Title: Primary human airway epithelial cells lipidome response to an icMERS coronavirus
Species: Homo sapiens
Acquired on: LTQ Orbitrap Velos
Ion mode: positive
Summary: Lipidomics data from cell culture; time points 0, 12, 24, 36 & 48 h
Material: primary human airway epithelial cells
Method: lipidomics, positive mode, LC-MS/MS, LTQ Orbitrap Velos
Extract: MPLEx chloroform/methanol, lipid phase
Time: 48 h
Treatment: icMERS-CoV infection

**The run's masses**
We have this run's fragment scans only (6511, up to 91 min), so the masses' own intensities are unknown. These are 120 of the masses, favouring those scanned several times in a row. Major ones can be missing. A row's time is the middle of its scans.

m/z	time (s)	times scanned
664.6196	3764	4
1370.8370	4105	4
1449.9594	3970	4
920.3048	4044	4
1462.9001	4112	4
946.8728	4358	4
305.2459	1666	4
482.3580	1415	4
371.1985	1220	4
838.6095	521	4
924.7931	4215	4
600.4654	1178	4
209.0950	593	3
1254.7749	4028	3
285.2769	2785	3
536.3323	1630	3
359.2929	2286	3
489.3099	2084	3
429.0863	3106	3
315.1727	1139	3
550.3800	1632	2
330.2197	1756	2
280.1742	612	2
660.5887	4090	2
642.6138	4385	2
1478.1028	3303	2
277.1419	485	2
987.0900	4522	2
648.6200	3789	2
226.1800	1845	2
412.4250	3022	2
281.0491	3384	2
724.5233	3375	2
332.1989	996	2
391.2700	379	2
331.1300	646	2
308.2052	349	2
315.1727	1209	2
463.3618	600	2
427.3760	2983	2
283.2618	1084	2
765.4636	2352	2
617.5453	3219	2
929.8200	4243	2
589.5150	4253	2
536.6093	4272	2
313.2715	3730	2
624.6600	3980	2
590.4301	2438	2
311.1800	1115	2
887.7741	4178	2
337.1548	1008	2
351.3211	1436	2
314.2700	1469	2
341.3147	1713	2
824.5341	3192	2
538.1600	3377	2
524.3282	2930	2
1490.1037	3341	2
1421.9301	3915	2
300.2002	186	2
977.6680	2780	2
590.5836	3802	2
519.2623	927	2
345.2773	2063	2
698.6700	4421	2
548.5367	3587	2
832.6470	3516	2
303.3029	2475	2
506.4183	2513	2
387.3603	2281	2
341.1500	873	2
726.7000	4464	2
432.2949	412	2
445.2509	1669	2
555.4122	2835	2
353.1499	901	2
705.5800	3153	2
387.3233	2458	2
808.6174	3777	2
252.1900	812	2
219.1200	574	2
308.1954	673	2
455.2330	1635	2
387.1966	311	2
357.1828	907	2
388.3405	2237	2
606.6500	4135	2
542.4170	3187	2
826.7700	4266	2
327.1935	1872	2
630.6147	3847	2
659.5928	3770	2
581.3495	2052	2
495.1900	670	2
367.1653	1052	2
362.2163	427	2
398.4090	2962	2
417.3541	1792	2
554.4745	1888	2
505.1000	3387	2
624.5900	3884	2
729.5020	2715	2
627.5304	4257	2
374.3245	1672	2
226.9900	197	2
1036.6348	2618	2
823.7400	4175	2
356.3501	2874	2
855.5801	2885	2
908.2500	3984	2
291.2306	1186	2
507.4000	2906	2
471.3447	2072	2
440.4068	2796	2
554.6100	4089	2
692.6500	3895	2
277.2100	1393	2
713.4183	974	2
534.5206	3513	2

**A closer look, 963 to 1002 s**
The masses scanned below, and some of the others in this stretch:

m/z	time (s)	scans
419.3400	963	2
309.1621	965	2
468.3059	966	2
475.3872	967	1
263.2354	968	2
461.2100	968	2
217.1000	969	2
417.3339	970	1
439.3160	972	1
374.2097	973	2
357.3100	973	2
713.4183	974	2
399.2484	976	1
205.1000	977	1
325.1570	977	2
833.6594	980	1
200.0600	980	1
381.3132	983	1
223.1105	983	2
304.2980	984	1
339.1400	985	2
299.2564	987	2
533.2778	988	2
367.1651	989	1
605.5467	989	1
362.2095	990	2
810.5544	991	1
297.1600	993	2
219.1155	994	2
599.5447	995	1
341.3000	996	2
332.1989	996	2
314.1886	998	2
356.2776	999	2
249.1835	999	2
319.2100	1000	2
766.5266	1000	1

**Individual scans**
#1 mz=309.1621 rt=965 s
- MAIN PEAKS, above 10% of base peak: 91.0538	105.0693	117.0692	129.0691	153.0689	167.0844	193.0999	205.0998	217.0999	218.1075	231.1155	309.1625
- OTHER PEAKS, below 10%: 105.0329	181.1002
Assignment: Ion formula C24H21+; adduct and structure open. (p = 1.00).
Annotated peaks: 309.1625 C24H21+ precursor | 231.1155 C18H15+ (loss of C6H6) | 218.1075 C17H14+• | 217.0999 C17H13+ (loss of C7H8) | 205.0998 C16H13+ | 193.0999 C15H13+ | 181.1002 C14H13+ | 167.0844 C13H11+ | 153.0689 C12H9+ | 129.0691 C10H9+ | 117.0692 C9H9+ | 105.0693 C8H9+ | 91.0538 C7H7+

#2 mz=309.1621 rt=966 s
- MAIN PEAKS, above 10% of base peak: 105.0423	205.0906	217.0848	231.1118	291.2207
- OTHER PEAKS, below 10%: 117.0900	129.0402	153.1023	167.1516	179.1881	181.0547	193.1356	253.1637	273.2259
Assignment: Ion formula C24H21+; adduct and structure open. This scan alone may not settle the call. Some main peaks are unassigned, so the spectrum may be mixed.

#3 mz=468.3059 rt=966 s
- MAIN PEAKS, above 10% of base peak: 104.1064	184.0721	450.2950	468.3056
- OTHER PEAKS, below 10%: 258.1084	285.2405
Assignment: Fragments are those of a lysophosphatidylcholine. Mass fits LPC 14:0, C22H46NO7P, as [M+H]+.
Annotated peaks: 468.3056 C22H47NO7P+ precursor | 450.2950 C22H45NO6P+ (loss of H2O) | 184.0721 C5H15NO4P+ | 104.1064 C5H14NO+

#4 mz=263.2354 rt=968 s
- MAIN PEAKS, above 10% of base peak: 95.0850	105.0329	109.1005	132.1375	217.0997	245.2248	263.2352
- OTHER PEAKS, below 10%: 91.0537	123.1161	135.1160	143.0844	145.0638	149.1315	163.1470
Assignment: Ion formula C18H31O+; adduct and structure open. (p = 1.00).
Annotated peaks: 263.2352 C18H31O+ precursor | 245.2248 C18H29+ (loss of H2O) | 163.1470 C12H19+ | 149.1315 C11H17+ | 135.1160 C10H15+ | 123.1161 C9H15+ | 109.1005 C8H13+ | 95.0850 C7H11+ | 91.0537 C7H7+

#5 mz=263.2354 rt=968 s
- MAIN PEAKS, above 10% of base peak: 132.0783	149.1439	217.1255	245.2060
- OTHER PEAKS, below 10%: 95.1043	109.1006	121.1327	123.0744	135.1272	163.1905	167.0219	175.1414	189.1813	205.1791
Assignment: Ion formula C18H31O+; adduct and structure open. This scan alone may not settle the call. Some main peaks are unassigned, so the spectrum may be mixed.

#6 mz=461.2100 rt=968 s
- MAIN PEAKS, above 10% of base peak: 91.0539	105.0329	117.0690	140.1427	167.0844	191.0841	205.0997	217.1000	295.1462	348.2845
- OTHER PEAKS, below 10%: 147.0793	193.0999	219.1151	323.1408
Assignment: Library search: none. No formula scored well. By mass alone: 140.1427 C9H18N+, 117.0690 C9H9+, 91.0539 C7H7+. Commonly read as 91.0539 (benzyl or tropylium), though other structures fit.

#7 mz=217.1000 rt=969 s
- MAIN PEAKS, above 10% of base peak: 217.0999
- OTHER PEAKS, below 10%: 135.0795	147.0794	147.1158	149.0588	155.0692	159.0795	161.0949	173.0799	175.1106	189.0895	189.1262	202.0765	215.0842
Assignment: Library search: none. No formula scored well.

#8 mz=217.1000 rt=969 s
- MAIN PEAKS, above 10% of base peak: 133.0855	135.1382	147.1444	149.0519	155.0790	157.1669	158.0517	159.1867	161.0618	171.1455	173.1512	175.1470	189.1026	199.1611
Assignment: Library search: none. No formula scored well.

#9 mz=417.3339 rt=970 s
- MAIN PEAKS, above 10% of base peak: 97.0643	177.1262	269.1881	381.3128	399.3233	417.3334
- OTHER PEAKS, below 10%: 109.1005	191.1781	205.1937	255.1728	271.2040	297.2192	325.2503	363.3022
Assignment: C27H45O3+; most likely C27H44O3 as [M+H]+. No structure assigned. (p = 0.76).
Annotated peaks: 417.3334 C27H45O3+ precursor | 399.3233 C27H43O2+ (loss of H2O) | 381.3128 C27H41O+ (loss of 2 H2O) | 363.3022 C27H39+ (loss of 3 H2O) | 271.2040 C19H27O+ | 205.1937 C15H25+ | 191.1781 C14H23+ | 177.1262 C12H17O+ | 109.1005 C8H13+ | 97.0643 C6H9O+

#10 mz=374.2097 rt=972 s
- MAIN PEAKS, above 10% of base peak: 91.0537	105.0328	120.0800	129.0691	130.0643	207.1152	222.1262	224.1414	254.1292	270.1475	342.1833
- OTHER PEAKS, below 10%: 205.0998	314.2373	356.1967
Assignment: Best ion formula, uncertain: C25H28NO2+. (p = 0.51).
Annotated peaks: 356.1967 C25H26NO+ (loss of H2O) | 342.1833 C24H24NO+ (loss of CH4O) | 270.1475 C17H20NO2+ | 254.1292 C17H18O2+• | 224.1414 C16H18N+ | 222.1262 C16H16N+ | 207.1152 C16H15+ | 205.0998 C16H13+ | 130.0643 C9H8N+ | 129.0691 C10H9+ | 120.0800 C8H10N+ | 105.0328 C7H5O+ | 91.0537 C7H7+

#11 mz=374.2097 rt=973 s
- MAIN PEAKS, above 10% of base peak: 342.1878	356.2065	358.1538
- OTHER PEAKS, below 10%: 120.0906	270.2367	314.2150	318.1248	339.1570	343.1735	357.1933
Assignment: Best ion formula, uncertain: C22H29FNO3+. Some main peaks are unassigned, so the spectrum may be mixed.

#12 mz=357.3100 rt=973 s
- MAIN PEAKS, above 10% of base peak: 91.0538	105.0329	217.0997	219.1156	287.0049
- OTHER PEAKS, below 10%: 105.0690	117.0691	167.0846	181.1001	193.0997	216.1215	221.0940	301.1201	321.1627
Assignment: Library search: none. Ranked ion formulas (unconfirmed): C20H41N2O3+ 0.36. By mass alone: 117.0691 C9H9+, 105.0690 C8H9+, 91.0538 C7H7+. Commonly read as 91.0538 (benzyl or tropylium), though other structures fit.

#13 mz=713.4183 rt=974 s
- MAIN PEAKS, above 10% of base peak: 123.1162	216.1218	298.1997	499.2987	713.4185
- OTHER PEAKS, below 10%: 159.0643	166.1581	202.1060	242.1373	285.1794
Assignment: Best ion formula, uncertain: C36H61N2O12+. (p = 0.67).
Annotated peaks: 713.4185 C36H61N2O12+ precursor | 499.2987 C25H43N2O8+ | 298.1997 C16H28NO4+ | 242.1373 C12H20NO4+ | 216.1218 C10H18NO4+ | 159.0643 C7H11O4+ | 123.1162 C9H15+

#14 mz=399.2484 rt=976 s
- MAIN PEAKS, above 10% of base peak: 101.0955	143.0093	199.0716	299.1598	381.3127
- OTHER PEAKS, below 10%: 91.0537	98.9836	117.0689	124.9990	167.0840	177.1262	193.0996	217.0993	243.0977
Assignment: Tentative: Tri(butoxyethyl)phosphate (C18H39O7P, [M+H]+), C(COCCCC)OP(=O)(OCCOCCCC)OCCOCCCC, or a close isomer. Belongs to Organic acids and derivatives / Organic phosphoric acids and derivatives.
Annotated peaks: 299.1598 C12H28O6P+ | 243.0977 C8H20O6P+ | 199.0716 C6H16O5P+ | 143.0093 C2H8O5P+ | 124.9990 C2H6O4P+ | 101.0955 C6H13O+ | 98.9836 H4O4P+

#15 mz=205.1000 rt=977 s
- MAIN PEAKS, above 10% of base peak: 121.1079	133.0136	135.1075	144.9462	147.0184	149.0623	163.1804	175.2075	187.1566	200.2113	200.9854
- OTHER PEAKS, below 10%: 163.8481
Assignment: Best ion formula, uncertain: C16H13+. This ion alone may not settle the call. Some main peaks are unassigned, so the spectrum may be mixed.

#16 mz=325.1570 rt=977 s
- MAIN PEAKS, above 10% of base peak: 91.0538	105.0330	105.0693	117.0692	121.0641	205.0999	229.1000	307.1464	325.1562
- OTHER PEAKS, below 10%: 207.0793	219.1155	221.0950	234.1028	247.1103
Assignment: Ion formula C24H21O+; adduct and structure open. (p = 0.95).
Annotated peaks: 325.1562 C24H21O+ precursor | 307.1464 C24H19+ (loss of H2O) | 247.1103 C18H15O+ (loss of C6H6) | 229.1000 C18H13+ (loss of C6H8O) | 221.0950 C16H13O+ | 219.1155 C17H15+ | 205.0999 C16H13+ | 121.0641 C8H9O+ | 117.0692 C9H9+ | 105.0693 C8H9+ | 105.0330 C7H5O+ | 91.0538 C7H7+

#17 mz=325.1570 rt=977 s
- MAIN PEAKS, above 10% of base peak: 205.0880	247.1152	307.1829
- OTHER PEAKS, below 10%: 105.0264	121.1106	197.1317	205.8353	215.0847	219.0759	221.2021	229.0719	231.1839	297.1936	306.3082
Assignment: Ion formula C24H21O+; adduct and structure open. This scan alone may not settle the call. Some main peaks are unassigned, so the spectrum may be mixed.

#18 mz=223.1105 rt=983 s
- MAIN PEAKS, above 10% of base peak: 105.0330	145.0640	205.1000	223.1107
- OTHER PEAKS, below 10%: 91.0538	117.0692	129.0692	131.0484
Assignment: C16H15O+; most likely C16H14O as [M+H]+. No structure assigned. (p = 0.89).
Annotated peaks: 223.1107 C16H15O+ precursor | 205.1000 C16H13+ (loss of H2O) | 145.0640 C10H9O+ (loss of C6H6) | 117.0692 C9H9+ | 105.0330 C7H5O+

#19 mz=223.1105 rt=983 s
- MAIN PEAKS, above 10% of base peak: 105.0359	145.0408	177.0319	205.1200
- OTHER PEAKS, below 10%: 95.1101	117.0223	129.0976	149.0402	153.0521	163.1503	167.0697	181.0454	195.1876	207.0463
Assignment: Ion formula C16H15O+; adduct and structure open. This scan alone may not settle the call. Some main peaks are unassigned, so the spectrum may be mixed.

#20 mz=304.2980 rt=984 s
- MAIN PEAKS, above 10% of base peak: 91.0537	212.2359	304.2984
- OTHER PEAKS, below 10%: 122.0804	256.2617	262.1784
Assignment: Ion formula C21H38N+; adduct and structure open. (p = 1.00). Class: Benzene and substituted derivatives.
Annotated peaks: 304.2984 C21H38N+ precursor | 212.2359 C14H30N+ (loss of C7H8) | 91.0537 C7H7+

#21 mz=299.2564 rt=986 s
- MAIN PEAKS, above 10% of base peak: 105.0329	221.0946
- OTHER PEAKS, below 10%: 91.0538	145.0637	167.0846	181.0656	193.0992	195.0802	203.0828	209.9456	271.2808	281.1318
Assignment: Ion formula C18H35O3+; adduct and structure open. This ion alone may not settle the call.

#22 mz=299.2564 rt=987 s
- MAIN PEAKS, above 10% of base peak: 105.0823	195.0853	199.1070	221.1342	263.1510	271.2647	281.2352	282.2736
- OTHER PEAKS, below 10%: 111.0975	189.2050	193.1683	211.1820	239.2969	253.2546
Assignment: Best ion formula, uncertain: C18H35O3+. This ion alone may not settle the call. Some main peaks are unassigned, so the spectrum may be mixed.

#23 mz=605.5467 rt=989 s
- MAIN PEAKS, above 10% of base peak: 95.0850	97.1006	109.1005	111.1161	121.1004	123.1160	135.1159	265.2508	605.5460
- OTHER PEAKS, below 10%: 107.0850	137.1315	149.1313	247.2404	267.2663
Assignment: Ion formula C39H73O4+; adduct and structure open. (p = 1.00). Class: Glycerolipids.
Annotated peaks: 605.5460 C39H73O4+ precursor | 267.2663 C18H35O+ | 265.2508 C18H33O+ | 247.2404 C18H31+ | 149.1313 C11H17+ | 137.1315 C10H17+ | 135.1159 C10H15+ | 123.1160 C9H15+ | 121.1004 C9H13+ | 111.1161 C8H15+ | 109.1005 C8H13+ | 107.0850 C8H11+ | 97.1006 C7H13+ | 95.0850 C7H11+

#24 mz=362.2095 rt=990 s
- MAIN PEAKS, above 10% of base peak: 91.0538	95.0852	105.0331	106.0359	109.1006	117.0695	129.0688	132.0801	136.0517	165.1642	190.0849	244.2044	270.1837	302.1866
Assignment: Best ion formula, uncertain: C24H28NO2+. (p = 0.57).
Annotated peaks: 270.1837 C18H24NO+ (loss of C6H4O) | 190.0849 C11H12NO2+ | 136.0517 C8H8O2+• | 132.0801 C9H10N+ | 129.0688 C10H9+ | 117.0695 C9H9+ | 109.1006 C8H13+ | 105.0331 C7H5O+ | 95.0852 C7H11+ | 91.0538 C7H7+

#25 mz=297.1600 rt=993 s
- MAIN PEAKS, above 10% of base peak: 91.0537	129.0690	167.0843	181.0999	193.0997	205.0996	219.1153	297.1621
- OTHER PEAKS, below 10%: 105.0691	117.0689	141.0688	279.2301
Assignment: Ion formula C23H21+; adduct and structure open. (p = 0.94).
Annotated peaks: 297.1621 C23H21+ precursor | 219.1153 C17H15+ (loss of C6H6) | 205.0996 C16H13+ (loss of C7H8) | 193.0997 C15H13+ | 181.0999 C14H13+ | 167.0843 C13H11+ | 141.0688 C11H9+ | 129.0690 C10H9+ | 117.0689 C9H9+ | 91.0537 C7H7+

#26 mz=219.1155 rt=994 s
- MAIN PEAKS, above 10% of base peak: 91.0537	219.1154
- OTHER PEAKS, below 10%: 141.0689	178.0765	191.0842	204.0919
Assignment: Ion formula C17H15+; adduct and structure open. (p = 0.97).
Annotated peaks: 219.1154 C17H15+ precursor | 204.0919 C16H12+• | 191.0842 C15H11+ (loss of C2H4) | 178.0765 C14H10+• | 141.0689 C11H9+ (loss of C6H6) | 91.0537 C7H7+

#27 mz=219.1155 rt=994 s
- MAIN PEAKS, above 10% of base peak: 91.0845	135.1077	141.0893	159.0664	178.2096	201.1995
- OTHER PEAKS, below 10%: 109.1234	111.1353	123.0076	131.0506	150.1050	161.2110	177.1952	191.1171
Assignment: Ion formula C17H15+; adduct and structure open. This scan alone may not settle the call. Some main peaks are unassigned, so the spectrum may be mixed.

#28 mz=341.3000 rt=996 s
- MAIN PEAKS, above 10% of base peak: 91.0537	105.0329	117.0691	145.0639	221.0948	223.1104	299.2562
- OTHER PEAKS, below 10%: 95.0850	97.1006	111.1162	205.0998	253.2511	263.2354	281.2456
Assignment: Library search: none. No formula scored well. By mass alone: 117.0691 C9H9+, 111.1162 C8H15+, 97.1006 C7H13+, 95.0850 C7H11+, 91.0537 C7H7+.

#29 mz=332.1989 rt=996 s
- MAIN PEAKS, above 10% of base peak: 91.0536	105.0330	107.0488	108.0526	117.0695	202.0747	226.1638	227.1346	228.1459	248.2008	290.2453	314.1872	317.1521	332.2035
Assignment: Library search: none. No formula scored well. Mass differences fit H2O to 314.1872. By mass alone: 117.0695 C9H9+, 107.0488 C7H7O+, 91.0536 C7H7+. Commonly read as 91.0536 (benzyl or tropylium), though other structures fit.

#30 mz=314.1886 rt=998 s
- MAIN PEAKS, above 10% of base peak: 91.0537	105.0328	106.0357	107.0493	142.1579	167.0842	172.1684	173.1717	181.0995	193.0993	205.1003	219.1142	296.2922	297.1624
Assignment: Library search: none. Ranked ion formulas (unconfirmed): C15H28N3O2S+ 0.54. If right, neutral C15H27N3O2S, [M+H]+. Assuming C15H28N3O2S+: peaks explained: 297.1624 C15H25N2O2S+, 219.1142 C9H19N2O2S+, 205.1003 C8H17N2O2S+, 193.0993 C7H17N2O2S+, 181.0995 C6H17N2O2S+, 172.1684 C10H22NO+, 142.1579 C9H20N+, 107.0493 C7H7O+, 105.0328 C7H5O+, 91.0537 C7H7+. Mass differences fit NH3 to 297.1624.

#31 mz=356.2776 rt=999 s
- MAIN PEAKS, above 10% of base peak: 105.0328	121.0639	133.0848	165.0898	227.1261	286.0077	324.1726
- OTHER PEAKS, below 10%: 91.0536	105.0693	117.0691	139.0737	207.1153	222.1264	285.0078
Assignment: Tentatively CC(C)(C)CC(C)(C)c1ccc(OCCOCCOCCO)cc1 (C20H34O4, [M+NH4]+). (p = 0.52). Class: Benzene and substituted derivatives.
Ranked candidates for C20H34O4 [M+NH4]+: CC(C)(C)CC(C)(C)c1ccc(OCCOCCOCCO)cc1: 0.52 | none of these: 0.48
Annotated peaks: 227.1261 C12H19O4+ | 165.0898 C10H13O2+ | 139.0737 C8H11O2+ | 121.0639 C8H9O+ | 117.0691 C9H9+ | 105.0693 C8H9+ | 105.0328 C7H5O+ | 91.0536 C7H7+

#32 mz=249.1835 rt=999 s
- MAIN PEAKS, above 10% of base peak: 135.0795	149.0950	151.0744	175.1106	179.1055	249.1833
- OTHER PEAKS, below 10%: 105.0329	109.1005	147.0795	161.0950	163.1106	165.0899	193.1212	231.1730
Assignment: C16H25O2+; most likely C16H24O2 as [M+H]+. No structure assigned. (p = 0.95).
Annotated peaks: 249.1833 C16H25O2+ precursor | 231.1730 C16H23O+ (loss of H2O) | 193.1212 C12H17O2+ (loss of C4H8) | 179.1055 C11H15O2+ (loss of C5H10) | 175.1106 C12H15O+ (loss of C4H10O) | 165.0899 C10H13O2+ (loss of C6H12) | 163.1106 C11H15O+ (loss of C5H10O) | 161.0950 C11H13O+ (loss of C5H12O) | 151.0744 C9H11O2+ (loss of C7H14) | 149.0950 C10H13O+ | 147.0795 C10H11O+ | 135.0795 C9H11O+ | 109.1005 C8H13+ | 105.0329 C7H5O+

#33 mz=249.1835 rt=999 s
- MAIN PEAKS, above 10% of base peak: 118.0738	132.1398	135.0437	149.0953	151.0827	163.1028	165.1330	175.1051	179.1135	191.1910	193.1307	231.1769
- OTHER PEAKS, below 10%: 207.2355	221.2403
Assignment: Best ion formula, uncertain: C16H25O2+. Some main peaks are unassigned, so the spectrum may be mixed.

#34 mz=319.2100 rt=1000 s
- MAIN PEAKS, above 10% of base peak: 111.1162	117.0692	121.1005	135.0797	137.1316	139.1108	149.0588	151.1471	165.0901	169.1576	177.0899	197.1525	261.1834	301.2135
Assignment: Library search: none. No formula scored well. By mass alone: 151.1471 C11H19+, 137.1316 C10H17+, 121.1005 C9H13+, 117.0692 C9H9+, 111.1162 C8H15+.

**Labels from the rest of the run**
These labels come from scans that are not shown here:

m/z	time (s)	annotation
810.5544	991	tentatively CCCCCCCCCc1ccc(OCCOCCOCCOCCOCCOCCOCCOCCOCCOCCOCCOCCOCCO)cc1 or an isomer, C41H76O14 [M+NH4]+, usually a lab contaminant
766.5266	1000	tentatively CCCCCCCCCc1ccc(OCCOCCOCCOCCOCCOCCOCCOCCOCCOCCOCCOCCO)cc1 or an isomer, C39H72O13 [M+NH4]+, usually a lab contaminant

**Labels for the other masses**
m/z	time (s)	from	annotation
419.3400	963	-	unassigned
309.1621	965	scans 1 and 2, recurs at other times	C24H21+ (perhaps background, or a peak's tail)
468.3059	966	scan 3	LPC 14:0, C22H46NO7P [M+H]+
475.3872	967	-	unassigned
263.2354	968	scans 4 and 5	C18H31O+
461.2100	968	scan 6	unassigned
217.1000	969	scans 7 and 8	unassigned
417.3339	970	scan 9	probably C27H44O3 [M+H]+
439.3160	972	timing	probably [M+Na]+ of the molecule that gives 417.3339 (C27H44O3)
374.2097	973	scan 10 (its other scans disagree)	tentatively C25H28NO2+
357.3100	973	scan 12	unassigned
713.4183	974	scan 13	tentatively C36H61N2O12+
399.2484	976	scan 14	tentatively Tri(butoxyethyl)phosphate or an isomer, C18H39O7P [M+H]+, usually a lab contaminant
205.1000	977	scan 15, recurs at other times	tentatively C16H13+ (the spectrum may be mixed) (perhaps background, or a peak's tail)
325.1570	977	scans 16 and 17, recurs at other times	C24H21O+ (perhaps background, or a peak's tail)
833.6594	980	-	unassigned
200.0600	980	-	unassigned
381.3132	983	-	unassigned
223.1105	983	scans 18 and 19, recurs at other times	probably C16H14O [M+H]+ (perhaps background, or a peak's tail)
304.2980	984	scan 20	C21H38N+
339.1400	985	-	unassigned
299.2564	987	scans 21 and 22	probably C18H35O3+
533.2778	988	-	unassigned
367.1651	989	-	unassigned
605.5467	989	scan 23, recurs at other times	C39H73O4+ (perhaps background, or a peak's tail)
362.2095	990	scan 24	tentatively C24H28NO2+
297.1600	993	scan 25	C23H21+
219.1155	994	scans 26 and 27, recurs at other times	C17H15+ (perhaps background, or a peak's tail)
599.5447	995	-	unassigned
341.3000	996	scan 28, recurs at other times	unassigned (perhaps background, or a peak's tail)
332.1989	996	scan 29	unassigned
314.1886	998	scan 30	unassigned
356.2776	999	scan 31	tentatively CC(C)(C)CC(C)(C)c1ccc(OCCOCCOCCO)cc1, C20H34O4 [M+NH4]+, usually a lab contaminant
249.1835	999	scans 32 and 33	probably C16H24O2 [M+H]+
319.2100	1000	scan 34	unassigned

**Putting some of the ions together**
- At 970 s, 2 masses probably come from one molecule, C27H44O3: 417.3339 [M+H]+ and 439.3160 [M+Na]+.